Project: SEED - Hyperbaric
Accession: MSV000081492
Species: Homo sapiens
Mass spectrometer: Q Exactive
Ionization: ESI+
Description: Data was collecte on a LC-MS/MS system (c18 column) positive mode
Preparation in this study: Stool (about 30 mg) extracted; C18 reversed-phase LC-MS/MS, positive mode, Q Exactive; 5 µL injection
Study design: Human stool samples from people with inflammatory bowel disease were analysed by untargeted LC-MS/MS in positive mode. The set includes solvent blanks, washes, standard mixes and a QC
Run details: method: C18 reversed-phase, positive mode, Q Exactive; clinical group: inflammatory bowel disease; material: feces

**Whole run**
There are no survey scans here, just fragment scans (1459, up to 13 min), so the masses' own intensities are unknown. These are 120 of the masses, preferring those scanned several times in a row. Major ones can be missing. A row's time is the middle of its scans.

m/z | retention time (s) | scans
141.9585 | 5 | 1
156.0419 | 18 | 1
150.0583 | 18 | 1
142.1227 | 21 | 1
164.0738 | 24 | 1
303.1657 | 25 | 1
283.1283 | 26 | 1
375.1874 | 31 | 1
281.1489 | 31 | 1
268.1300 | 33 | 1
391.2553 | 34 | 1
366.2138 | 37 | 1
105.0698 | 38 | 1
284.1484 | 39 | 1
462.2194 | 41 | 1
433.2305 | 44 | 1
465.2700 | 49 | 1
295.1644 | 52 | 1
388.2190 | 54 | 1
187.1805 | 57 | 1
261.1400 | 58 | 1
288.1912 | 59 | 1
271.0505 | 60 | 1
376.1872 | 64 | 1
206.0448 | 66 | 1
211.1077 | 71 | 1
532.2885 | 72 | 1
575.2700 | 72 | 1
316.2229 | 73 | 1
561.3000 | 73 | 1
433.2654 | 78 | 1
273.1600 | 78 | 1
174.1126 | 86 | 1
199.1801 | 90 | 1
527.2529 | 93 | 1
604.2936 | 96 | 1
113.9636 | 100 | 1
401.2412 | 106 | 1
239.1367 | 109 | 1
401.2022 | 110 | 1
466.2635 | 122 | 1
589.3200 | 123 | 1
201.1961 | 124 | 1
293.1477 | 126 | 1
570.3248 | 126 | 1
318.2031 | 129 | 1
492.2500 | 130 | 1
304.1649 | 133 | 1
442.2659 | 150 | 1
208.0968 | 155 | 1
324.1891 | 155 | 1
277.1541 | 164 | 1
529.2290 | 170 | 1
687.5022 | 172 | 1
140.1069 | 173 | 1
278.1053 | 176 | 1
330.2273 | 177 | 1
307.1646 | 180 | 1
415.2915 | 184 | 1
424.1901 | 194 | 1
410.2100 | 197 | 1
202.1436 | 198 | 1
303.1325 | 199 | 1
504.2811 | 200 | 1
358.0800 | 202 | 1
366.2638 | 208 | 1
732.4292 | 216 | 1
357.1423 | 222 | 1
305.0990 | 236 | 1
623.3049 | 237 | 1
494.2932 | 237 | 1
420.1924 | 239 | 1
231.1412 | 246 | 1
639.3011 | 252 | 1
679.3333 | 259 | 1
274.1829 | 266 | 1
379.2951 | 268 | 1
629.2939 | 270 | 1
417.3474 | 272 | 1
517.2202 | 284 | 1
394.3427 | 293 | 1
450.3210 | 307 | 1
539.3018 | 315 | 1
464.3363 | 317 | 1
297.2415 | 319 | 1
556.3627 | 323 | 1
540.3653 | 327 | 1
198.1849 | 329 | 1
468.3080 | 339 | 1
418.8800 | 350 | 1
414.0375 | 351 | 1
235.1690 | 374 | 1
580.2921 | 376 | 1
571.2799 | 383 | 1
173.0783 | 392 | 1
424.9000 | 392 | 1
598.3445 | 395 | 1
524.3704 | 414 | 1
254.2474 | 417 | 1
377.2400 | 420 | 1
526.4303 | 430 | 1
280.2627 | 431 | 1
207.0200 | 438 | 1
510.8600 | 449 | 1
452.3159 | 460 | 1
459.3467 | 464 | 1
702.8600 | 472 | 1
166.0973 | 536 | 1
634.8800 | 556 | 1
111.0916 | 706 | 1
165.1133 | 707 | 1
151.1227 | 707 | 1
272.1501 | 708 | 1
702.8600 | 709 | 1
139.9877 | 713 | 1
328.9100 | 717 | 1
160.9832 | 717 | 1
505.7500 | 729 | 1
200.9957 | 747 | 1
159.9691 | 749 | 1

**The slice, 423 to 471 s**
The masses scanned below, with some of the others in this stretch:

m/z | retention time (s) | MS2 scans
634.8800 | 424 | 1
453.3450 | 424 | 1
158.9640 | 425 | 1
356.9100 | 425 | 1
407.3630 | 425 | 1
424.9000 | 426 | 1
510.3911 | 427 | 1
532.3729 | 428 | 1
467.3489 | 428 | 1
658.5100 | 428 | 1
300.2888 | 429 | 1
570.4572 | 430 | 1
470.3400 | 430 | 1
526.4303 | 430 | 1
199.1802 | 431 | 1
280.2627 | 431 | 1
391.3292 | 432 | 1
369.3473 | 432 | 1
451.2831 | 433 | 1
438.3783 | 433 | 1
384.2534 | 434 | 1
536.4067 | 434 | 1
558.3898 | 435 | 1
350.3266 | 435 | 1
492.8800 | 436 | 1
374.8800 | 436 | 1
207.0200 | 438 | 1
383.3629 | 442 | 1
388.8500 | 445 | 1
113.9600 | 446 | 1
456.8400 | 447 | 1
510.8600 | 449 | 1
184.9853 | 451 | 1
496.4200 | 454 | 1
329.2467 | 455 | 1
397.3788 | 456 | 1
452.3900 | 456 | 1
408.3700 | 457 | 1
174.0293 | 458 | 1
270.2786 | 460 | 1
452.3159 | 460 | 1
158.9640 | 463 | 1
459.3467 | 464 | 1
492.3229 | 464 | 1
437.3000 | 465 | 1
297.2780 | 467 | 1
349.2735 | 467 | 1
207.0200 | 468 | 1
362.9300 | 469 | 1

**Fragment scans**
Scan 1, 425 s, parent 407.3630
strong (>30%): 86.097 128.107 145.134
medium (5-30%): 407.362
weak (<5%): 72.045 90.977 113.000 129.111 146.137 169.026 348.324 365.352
Likely formula C25H46N2O2 ([M+H]+, ion C25H47N2O2+).
Fragment ions: 72.045 = C3H6NO+; 86.097 = C5H12N+; 128.107 = C7H14NO+; 145.134 = C7H17N2O+; 365.352 = C23H45N2O+ (C2H2O lost); 407.362 = precursor

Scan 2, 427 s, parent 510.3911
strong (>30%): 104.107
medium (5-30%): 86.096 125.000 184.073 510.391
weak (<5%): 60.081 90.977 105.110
LPC O-18:0, C26H56NO6P, [M+H]+ (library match).
Fragment ions: 60.081 = C3H10N+; 86.096 = C5H12N+; 104.107 = C5H14NO+; 125.000 = C2H6O4P+; 184.073 = C5H15NO4P+; 510.391 = precursor

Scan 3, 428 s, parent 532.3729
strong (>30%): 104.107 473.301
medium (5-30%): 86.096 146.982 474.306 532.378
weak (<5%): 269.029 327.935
Comes out with scan 2, and the two masses fit one molecule, C26H56NO6P, as [M+H]+ there and [M+Na]+ here. [M+Na]+ of LPC O-18:0, C26H56NO6P; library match, given at the level the spectrum supports.
Fragment ions: 86.096 = C5H12N+; 104.107 = C5H14NO+; 146.982 = C2H5NaO4P+; 473.301 = C23H47NaO6P+ (C3H9N lost); 532.378 = precursor

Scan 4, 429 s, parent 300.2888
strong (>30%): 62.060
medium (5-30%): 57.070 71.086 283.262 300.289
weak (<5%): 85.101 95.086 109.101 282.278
Palmitoylethanolamide, C18H37NO2, [M+H]+, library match (level 2). SMILES CCCCCCCCCCCCCCCC(=O)NCCO The spectrum does not place double bonds or branches.
Fragment ions: 57.070 = C4H9+; 62.060 = C2H8NO+; 71.086 = C5H11+; 85.101 = C6H13+; 95.086 = C7H11+; 109.101 = C8H13+; 283.262 = C18H35O2+ (NH3 lost); 300.289 = precursor

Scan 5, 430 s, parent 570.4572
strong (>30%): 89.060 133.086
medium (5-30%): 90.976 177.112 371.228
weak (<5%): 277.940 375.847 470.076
Likely formula C29H60O9 ([M+NH4]+, ion C29H64NO9+).
Fragment ions: 89.060 = C4H9O2+; 133.086 = C6H13O3+; 177.112 = C8H17O4+; 371.228 = C16H35O9+
Structure candidates for C29H60O9 [M+NH4]+, most likely first: CCCCCCCCCCCC(C)OCCOCCOCCOCCOCCOCCOCCOCCO: 0.26; CCCCCCCCCCCCCOCCOCCOCCOCCOCCOCCOCCOCCO: 0.14; CCCCCCCCCCC(CC)OCCOCCOCCOCCOCCOCCOCCOCCO (in silico): 0.04; CCCCCCC(CCCCCC)OCCOCCOCCOCCOCCOCCOCCOCCO (in silico): 0.03; none of these: 0.53

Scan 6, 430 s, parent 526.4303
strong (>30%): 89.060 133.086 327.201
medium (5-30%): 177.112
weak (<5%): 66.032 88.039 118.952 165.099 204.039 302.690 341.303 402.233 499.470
Likely formula C27H56O8 ([M+NH4]+, ion C27H60NO8+).
Fragment ions: 327.201 = C14H31O8+
Structure candidates for C27H56O8 [M+NH4]+, most likely first: CCCCCCCCCCCCCOCCOCCOCCOCCOCCOCCOCCO: 0.19; CCCCCCCCCCCC(C)OCCOCCOCCOCCOCCOCCOCCO (in silico): 0.10; none of these: 0.71

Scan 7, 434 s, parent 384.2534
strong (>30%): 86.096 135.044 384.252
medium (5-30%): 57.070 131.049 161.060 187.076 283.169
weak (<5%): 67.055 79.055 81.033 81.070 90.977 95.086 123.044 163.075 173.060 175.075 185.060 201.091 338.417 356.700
C24H33NO3, seen as [M+H]+. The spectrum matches guineensine, C(=CC=CC(=O)NCC(C)C)CCCCCCC=Cc1ccc2c(c1)OCO2 (MSI level 2). Chain, branch and double-bond positions are not determined.
Fragment ions: 57.070 = C4H9+; 67.055 = C5H7+; 81.070 = C6H9+; 86.096 = C5H12N+; 95.086 = C7H11+; 123.044 = C7H7O2+; 131.049 = C9H7O+; 135.044 = C8H7O2+; 161.060 = C10H9O2+; 163.075 = C10H11O2+; 173.060 = C11H9O2+; 175.075 = C11H11O2+; 185.060 = C12H9O2+; 187.076 = C12H11O2+; 201.091 = C13H13O2+; 283.169 = C19H23O2+; 384.252 = precursor

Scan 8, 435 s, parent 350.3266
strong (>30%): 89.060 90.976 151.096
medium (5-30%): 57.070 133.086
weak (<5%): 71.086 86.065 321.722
Likely formula C19H40O4 ([M+NH4]+, ion C19H44NO4+). Class: Organooxygen compounds.
Fragment ions: 57.070 = C4H9+; 151.096 = C6H15O4+
Structure candidates for C19H40O4 [M+NH4]+, most likely first: 2-[2-(2-tridecoxyethoxy)ethoxy]ethanol, CCCCCCCCCCCCCOCCOCCOCCO: 0.50; 2-[2-(2-tridecan-2-yloxyethoxy)ethoxy]ethanol, CCCCCCCCCCCC(C)OCCOCCOCCO: 0.09; none of these: 0.41

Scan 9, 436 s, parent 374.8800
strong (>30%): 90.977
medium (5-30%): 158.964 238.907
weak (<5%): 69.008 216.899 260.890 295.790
Likely inorganic or metal-containing ion.

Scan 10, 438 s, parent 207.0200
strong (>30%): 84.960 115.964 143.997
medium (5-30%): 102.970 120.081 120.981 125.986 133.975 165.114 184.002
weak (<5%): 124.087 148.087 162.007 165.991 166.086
Likely calcium adduct ion: CaC8H9NO3+.

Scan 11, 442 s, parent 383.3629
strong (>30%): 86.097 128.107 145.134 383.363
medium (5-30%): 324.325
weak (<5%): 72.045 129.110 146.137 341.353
Likely formula C23H46N2O2 ([M+H]+, ion C23H47N2O2+).
Fragment ions: 86.097 = C5H12N+; 128.107 = C7H14NO+; 145.134 = C7H17N2O+; 324.325 = C21H42NO+ (C2H5NO lost); 341.353 = C21H45N2O+ (C2H2O lost); 383.363 = precursor
Structure candidates for C23H46N2O2 [M+H]+, most likely first: CCCCCCCCCCCCCCCC(=O)NCCCCCNC(C)=O (in silico): 0.19; none of these: 0.81

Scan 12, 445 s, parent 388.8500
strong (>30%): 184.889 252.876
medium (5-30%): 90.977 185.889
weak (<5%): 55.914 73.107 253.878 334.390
Likely inorganic or metal-containing ion.

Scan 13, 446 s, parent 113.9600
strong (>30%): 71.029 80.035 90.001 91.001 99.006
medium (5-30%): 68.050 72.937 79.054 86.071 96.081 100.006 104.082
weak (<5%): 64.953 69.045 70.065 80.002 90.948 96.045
Unassigned.

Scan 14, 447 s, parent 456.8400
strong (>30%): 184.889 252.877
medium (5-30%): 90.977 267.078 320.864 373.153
Likely inorganic or metal-containing ion.

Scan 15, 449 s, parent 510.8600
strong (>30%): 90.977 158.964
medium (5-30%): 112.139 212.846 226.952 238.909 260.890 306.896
Likely inorganic or metal-containing ion.

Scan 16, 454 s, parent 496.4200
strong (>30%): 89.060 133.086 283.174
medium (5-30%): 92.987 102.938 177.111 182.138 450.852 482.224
Likely formula C26H54O7 ([M+NH4]+, ion C26H58NO7+). Class: Organooxygen compounds.

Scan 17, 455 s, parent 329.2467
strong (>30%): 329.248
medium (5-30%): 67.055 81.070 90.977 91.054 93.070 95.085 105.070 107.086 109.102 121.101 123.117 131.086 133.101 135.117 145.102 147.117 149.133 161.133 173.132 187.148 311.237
Ion formula C22H33O2+; adduct and structure open.
Fragment ions: 67.055 = C5H7+; 81.070 = C6H9+; 91.054 = C7H7+; 93.070 = C7H9+; 95.085 = C7H11+; 105.070 = C8H9+; 107.086 = C8H11+; 109.102 = C8H13+; 121.101 = C9H13+; 123.117 = C9H15+; 131.086 = C10H11+; 133.101 = C10H13+; 135.117 = C10H15+; 145.102 = C11H13+; 147.117 = C11H15+; 149.133 = C11H17+; 161.133 = C12H17+; 173.132 = C13H17+; 187.148 = C14H19+; 311.237 = C22H31O+ (H2O lost); 329.248 = precursor

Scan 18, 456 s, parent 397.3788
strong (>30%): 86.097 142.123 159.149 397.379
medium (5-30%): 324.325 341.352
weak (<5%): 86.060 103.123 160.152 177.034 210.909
Likely formula C24H48N2O2 ([M+H]+, ion C24H49N2O2+).
Fragment ions: 86.060 = C4H8NO+; 86.097 = C5H12N+; 142.123 = C8H16NO+; 159.149 = C8H19N2O+; 324.325 = C21H42NO+ (C3H7NO lost); 341.352 = C21H45N2O+ (C3H4O lost); 397.379 = precursor
Structure candidates for C24H48N2O2 [M+H]+, most likely first: CCCCCCCCCCCCCCCC(=O)NCCCCCNC(=O)CC (in silico): 0.13; none of these: 0.87

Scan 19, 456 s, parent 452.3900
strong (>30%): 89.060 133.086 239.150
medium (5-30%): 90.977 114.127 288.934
By mass alone: 133.086 C6H13O3+, 114.127 C7H16N+, 89.060 C4H9O2+.

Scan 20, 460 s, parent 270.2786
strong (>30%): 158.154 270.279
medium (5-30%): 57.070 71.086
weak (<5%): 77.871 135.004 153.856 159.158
Likely formula C17H35NO ([M+H]+, ion C17H36NO+).
Fragment ions: 57.070 = C4H9+; 71.086 = C5H11+; 158.154 = C9H20NO+; 270.279 = precursor
Structure candidates for C17H35NO [M+H]+, most likely first: N,N-bis(2-ethylhexyl)formamide, CCCCC(CC)CN(C=O)CC(CC)CCCC: 0.24; N-octylnonanamide, CCCCCCCCNC(=O)CCCCCCCC: 0.06; N,N-dioctylformamide, CCCCCCCCN(C=O)CCCCCCCC: 0.04; none of these: 0.66

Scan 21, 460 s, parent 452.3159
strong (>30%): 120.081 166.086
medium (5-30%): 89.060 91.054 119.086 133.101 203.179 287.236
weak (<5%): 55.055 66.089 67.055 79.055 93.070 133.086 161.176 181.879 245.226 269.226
Likely formula C29H41NO3 ([M+H]+, ion C29H42NO3+).
Fragment ions: 79.055 = C6H7+; 91.054 = C7H7+; 93.070 = C7H9+; 119.086 = C9H11+; 120.081 = C8H10N+; 133.101 = C10H13+; 166.086 = C9H12NO2+; 203.179 = C15H23+; 245.226 = C18H29+; 269.226 = C20H29+; 287.236 = C20H31O+

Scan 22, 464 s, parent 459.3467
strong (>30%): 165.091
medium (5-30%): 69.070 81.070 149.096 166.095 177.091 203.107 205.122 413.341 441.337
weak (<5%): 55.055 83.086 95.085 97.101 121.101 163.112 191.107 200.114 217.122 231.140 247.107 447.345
Ion formula C29H47O4+; adduct and structure open.
Fragment ions: 69.070 = C5H9+; 81.070 = C6H9+; 83.086 = C6H11+; 97.101 = C7H13+; 149.096 = C10H13O+; 165.091 = C10H13O2+; 177.091 = C11H13O2+; 203.107 = C13H15O2+; 205.122 = C13H17O2+; 217.122 = C14H17O2+; 413.341 = C28H45O2+ (CH2O2 lost); 441.337 = C29H45O3+ (H2O lost)

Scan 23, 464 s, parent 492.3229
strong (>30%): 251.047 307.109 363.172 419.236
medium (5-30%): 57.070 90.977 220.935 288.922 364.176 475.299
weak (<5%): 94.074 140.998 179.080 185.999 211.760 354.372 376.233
[M+NH4]+ of C28H43O4P; best candidate, uncertain: bis(2,4-ditert-butylphenyl) hydrogen phosphate, CC(C)(C)c1ccc(OP(=O)(O)Oc2ccc(C(C)(C)C)cc2C(C)(C)C)c(C(C)(C)C)c1.
Fragment ions: 57.070 = C4H9+; 251.047 = C12H12O4P+; 307.109 = C16H20O4P+; 363.172 = C20H28O4P+; 419.236 = C24H36O4P+ (C4H11N lost); 475.299 = C28H44O4P+ (NH3 lost)
Structure candidates for C28H43O4P [M+NH4]+, most likely first: bis(2,4-ditert-butylphenyl) hydrogen phosphate, CC(C)(C)c1ccc(OP(=O)(O)Oc2ccc(C(C)(C)C)cc2C(C)(C)C)c(C(C)(C)C)c1: 0.64; bis(2,6-ditert-butylphenyl) hydrogen phosphate, CC(C)(C)c1cccc(C(C)(C)C)c1OP(=O)(O)Oc1c(C(C)(C)C)cccc1C(C)(C)C: 0.04; bis(3,5-ditert-butylphenyl) hydrogen phosphate, CC(C)(C)c1cc(OP(=O)(O)Oc2cc(C(C)(C)C)cc(C(C)(C)C)c2)cc(C(C)(C)C)c1: 0.03; none of these: 0.29

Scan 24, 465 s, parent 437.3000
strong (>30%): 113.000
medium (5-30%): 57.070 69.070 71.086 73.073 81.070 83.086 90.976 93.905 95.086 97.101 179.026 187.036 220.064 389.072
Likely formula C22H45O6P ([M+H]+, ion C22H46O6P+).
Fragment ions: 57.070 = C4H9+; 69.070 = C5H9+; 71.086 = C5H11+; 81.070 = C6H9+; 83.086 = C6H11+; 95.086 = C7H11+; 97.101 = C7H13+; 113.000 = CH6O4P+; 187.036 = C4H12O6P+
Structure candidates for C22H45O6P [M+H]+, most likely first: CCCCCCCCC=CCCCCCCCCOCC(O)COP(=O)(O)OC (in silico): 0.18; none of these: 0.82

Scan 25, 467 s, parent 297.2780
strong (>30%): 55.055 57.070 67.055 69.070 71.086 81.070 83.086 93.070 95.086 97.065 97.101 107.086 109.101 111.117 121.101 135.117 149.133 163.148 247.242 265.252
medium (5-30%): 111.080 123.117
Ion formula C19H37O2+; adduct and structure open. Class: Fatty Acyls.
Fragment ions: 55.055 = C4H7+; 57.070 = C4H9+; 67.055 = C5H7+; 69.070 = C5H9+; 71.086 = C5H11+; 81.070 = C6H9+; 83.086 = C6H11+; 93.070 = C7H9+; 95.086 = C7H11+; 97.065 = C6H9O+; 97.101 = C7H13+; 107.086 = C8H11+; 109.101 = C8H13+; 111.080 = C7H11O+; 111.117 = C8H15+; 121.101 = C9H13+; 123.117 = C9H15+; 135.117 = C10H15+; 149.133 = C11H17+; 163.148 = C12H19+; 247.242 = C18H31+; 265.252 = C18H33O+ (CH4O lost)

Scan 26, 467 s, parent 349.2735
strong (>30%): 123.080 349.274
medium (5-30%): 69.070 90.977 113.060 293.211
Best ion formula, uncertain: C22H37O3+.
Fragment ions: 69.070 = C5H9+; 113.060 = C6H9O2+; 123.080 = C8H11O+; 293.211 = C18H29O3+ (C4H8 lost); 349.274 = precursor
Structure candidates for C22H36O3 [M+H]+, most likely first: CCCC=Cc1oc(CCCCCCCCCCC(=O)O)c(C)c1C: 0.33; CC1CCC(C(C)C)C2(C1)OCC(CC1=CC(=O)CC(C)(C)C1)CO2: 0.06; 2-butoxy-3,5,6-tributylcyclohexa-2,5-diene-1,4-dione, CCCCOC1=C(CCCC)C(=O)C(CCCC)=C(CCCC)C1=O: 0.06; CC(=O)OCCC(C)CCC1(C)C(C)CCC2(C)C(C=O)=CCCC21: 0.05; none of these: 0.50

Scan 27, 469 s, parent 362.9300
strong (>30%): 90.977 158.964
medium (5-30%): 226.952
Likely salt cluster ion.

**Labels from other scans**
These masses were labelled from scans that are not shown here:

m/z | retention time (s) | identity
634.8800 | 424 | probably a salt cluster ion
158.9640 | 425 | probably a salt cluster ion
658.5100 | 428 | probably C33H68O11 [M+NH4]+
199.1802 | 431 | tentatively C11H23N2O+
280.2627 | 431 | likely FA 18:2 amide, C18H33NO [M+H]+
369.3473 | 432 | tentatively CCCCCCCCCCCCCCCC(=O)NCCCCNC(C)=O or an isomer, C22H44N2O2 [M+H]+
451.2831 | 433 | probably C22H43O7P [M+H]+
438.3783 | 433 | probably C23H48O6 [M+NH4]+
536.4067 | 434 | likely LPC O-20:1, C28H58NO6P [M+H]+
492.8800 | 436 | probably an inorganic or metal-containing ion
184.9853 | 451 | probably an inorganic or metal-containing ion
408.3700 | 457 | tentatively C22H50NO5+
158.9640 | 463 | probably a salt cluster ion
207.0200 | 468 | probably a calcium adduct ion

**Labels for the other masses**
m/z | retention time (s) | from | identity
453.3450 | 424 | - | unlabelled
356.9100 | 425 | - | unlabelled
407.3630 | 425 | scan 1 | probably C25H46N2O2 [M+H]+
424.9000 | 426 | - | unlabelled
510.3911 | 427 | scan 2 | putatively LPC O-18:0, C26H56NO6P [M+H]+
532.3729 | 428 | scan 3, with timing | probably [M+Na]+ of the molecule that gives 510.3911 (putatively LPC O-18:0)
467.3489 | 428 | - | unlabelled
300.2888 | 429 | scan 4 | putatively Palmitoylethanolamide or an isomer, C18H37NO2 [M+H]+
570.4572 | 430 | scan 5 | probably C29H60O9 [M+NH4]+
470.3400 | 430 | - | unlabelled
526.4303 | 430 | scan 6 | probably C27H56O8 [M+NH4]+
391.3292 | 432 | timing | probably [M+Na]+ of the molecule that gives 369.3473 (tentatively CCCCCCCCCCCCCCCC(=O)NCCCCNC(C)=O or an isomer)
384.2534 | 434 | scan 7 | putatively guineensine or an isomer, C24H33NO3 [M+H]+
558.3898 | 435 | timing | probably [M+Na]+ of the molecule that gives 536.4067 (likely LPC O-20:1)
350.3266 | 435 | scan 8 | probably C19H40O4 [M+NH4]+
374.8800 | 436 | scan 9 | probably an inorganic or metal-containing ion
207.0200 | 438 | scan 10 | probably a calcium adduct ion
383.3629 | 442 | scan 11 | probably C23H46N2O2 [M+H]+
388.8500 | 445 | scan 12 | probably an inorganic or metal-containing ion
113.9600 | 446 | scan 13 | unlabelled
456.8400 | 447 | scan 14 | probably an inorganic or metal-containing ion
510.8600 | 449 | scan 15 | probably an inorganic or metal-containing ion
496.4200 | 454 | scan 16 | probably C26H54O7 [M+NH4]+
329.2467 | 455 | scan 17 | C22H33O2+
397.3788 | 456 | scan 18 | probably C24H48N2O2 [M+H]+
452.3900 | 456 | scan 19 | unlabelled
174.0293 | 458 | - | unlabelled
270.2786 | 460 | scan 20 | probably C17H35NO [M+H]+
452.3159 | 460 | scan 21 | probably C29H41NO3 [M+H]+
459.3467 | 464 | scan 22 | C29H47O4+
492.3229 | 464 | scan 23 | tentatively bis(2,4-ditert-butylphenyl) hydrogen phosphate, C28H43O4P [M+NH4]+, usually a lab contaminant
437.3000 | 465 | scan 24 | probably C22H45O6P [M+H]+
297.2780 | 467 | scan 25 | C19H37O2+
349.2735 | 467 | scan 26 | tentatively C22H37O3+
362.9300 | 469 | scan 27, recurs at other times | probably a salt cluster ion (perhaps background, or a peak's tail)

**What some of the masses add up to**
- At 427 s, 2 masses probably come from one molecule, putatively LPC O-18:0 (C26H56NO6P): 510.3911 [M+H]+ and 532.3729 [M+Na]+.
- At 432 s, 2 masses probably come from one molecule, tentatively CCCCCCCCCCCCCCCC(=O)NCCCCNC(C)=O or an isomer (C22H44N2O2): 369.3473 [M+H]+ and 391.3292 [M+Na]+.
- At 434 s, 2 masses probably come from one molecule, likely LPC O-20:1 (C28H58NO6P): 536.4067 [M+H]+ and 558.3898 [M+Na]+.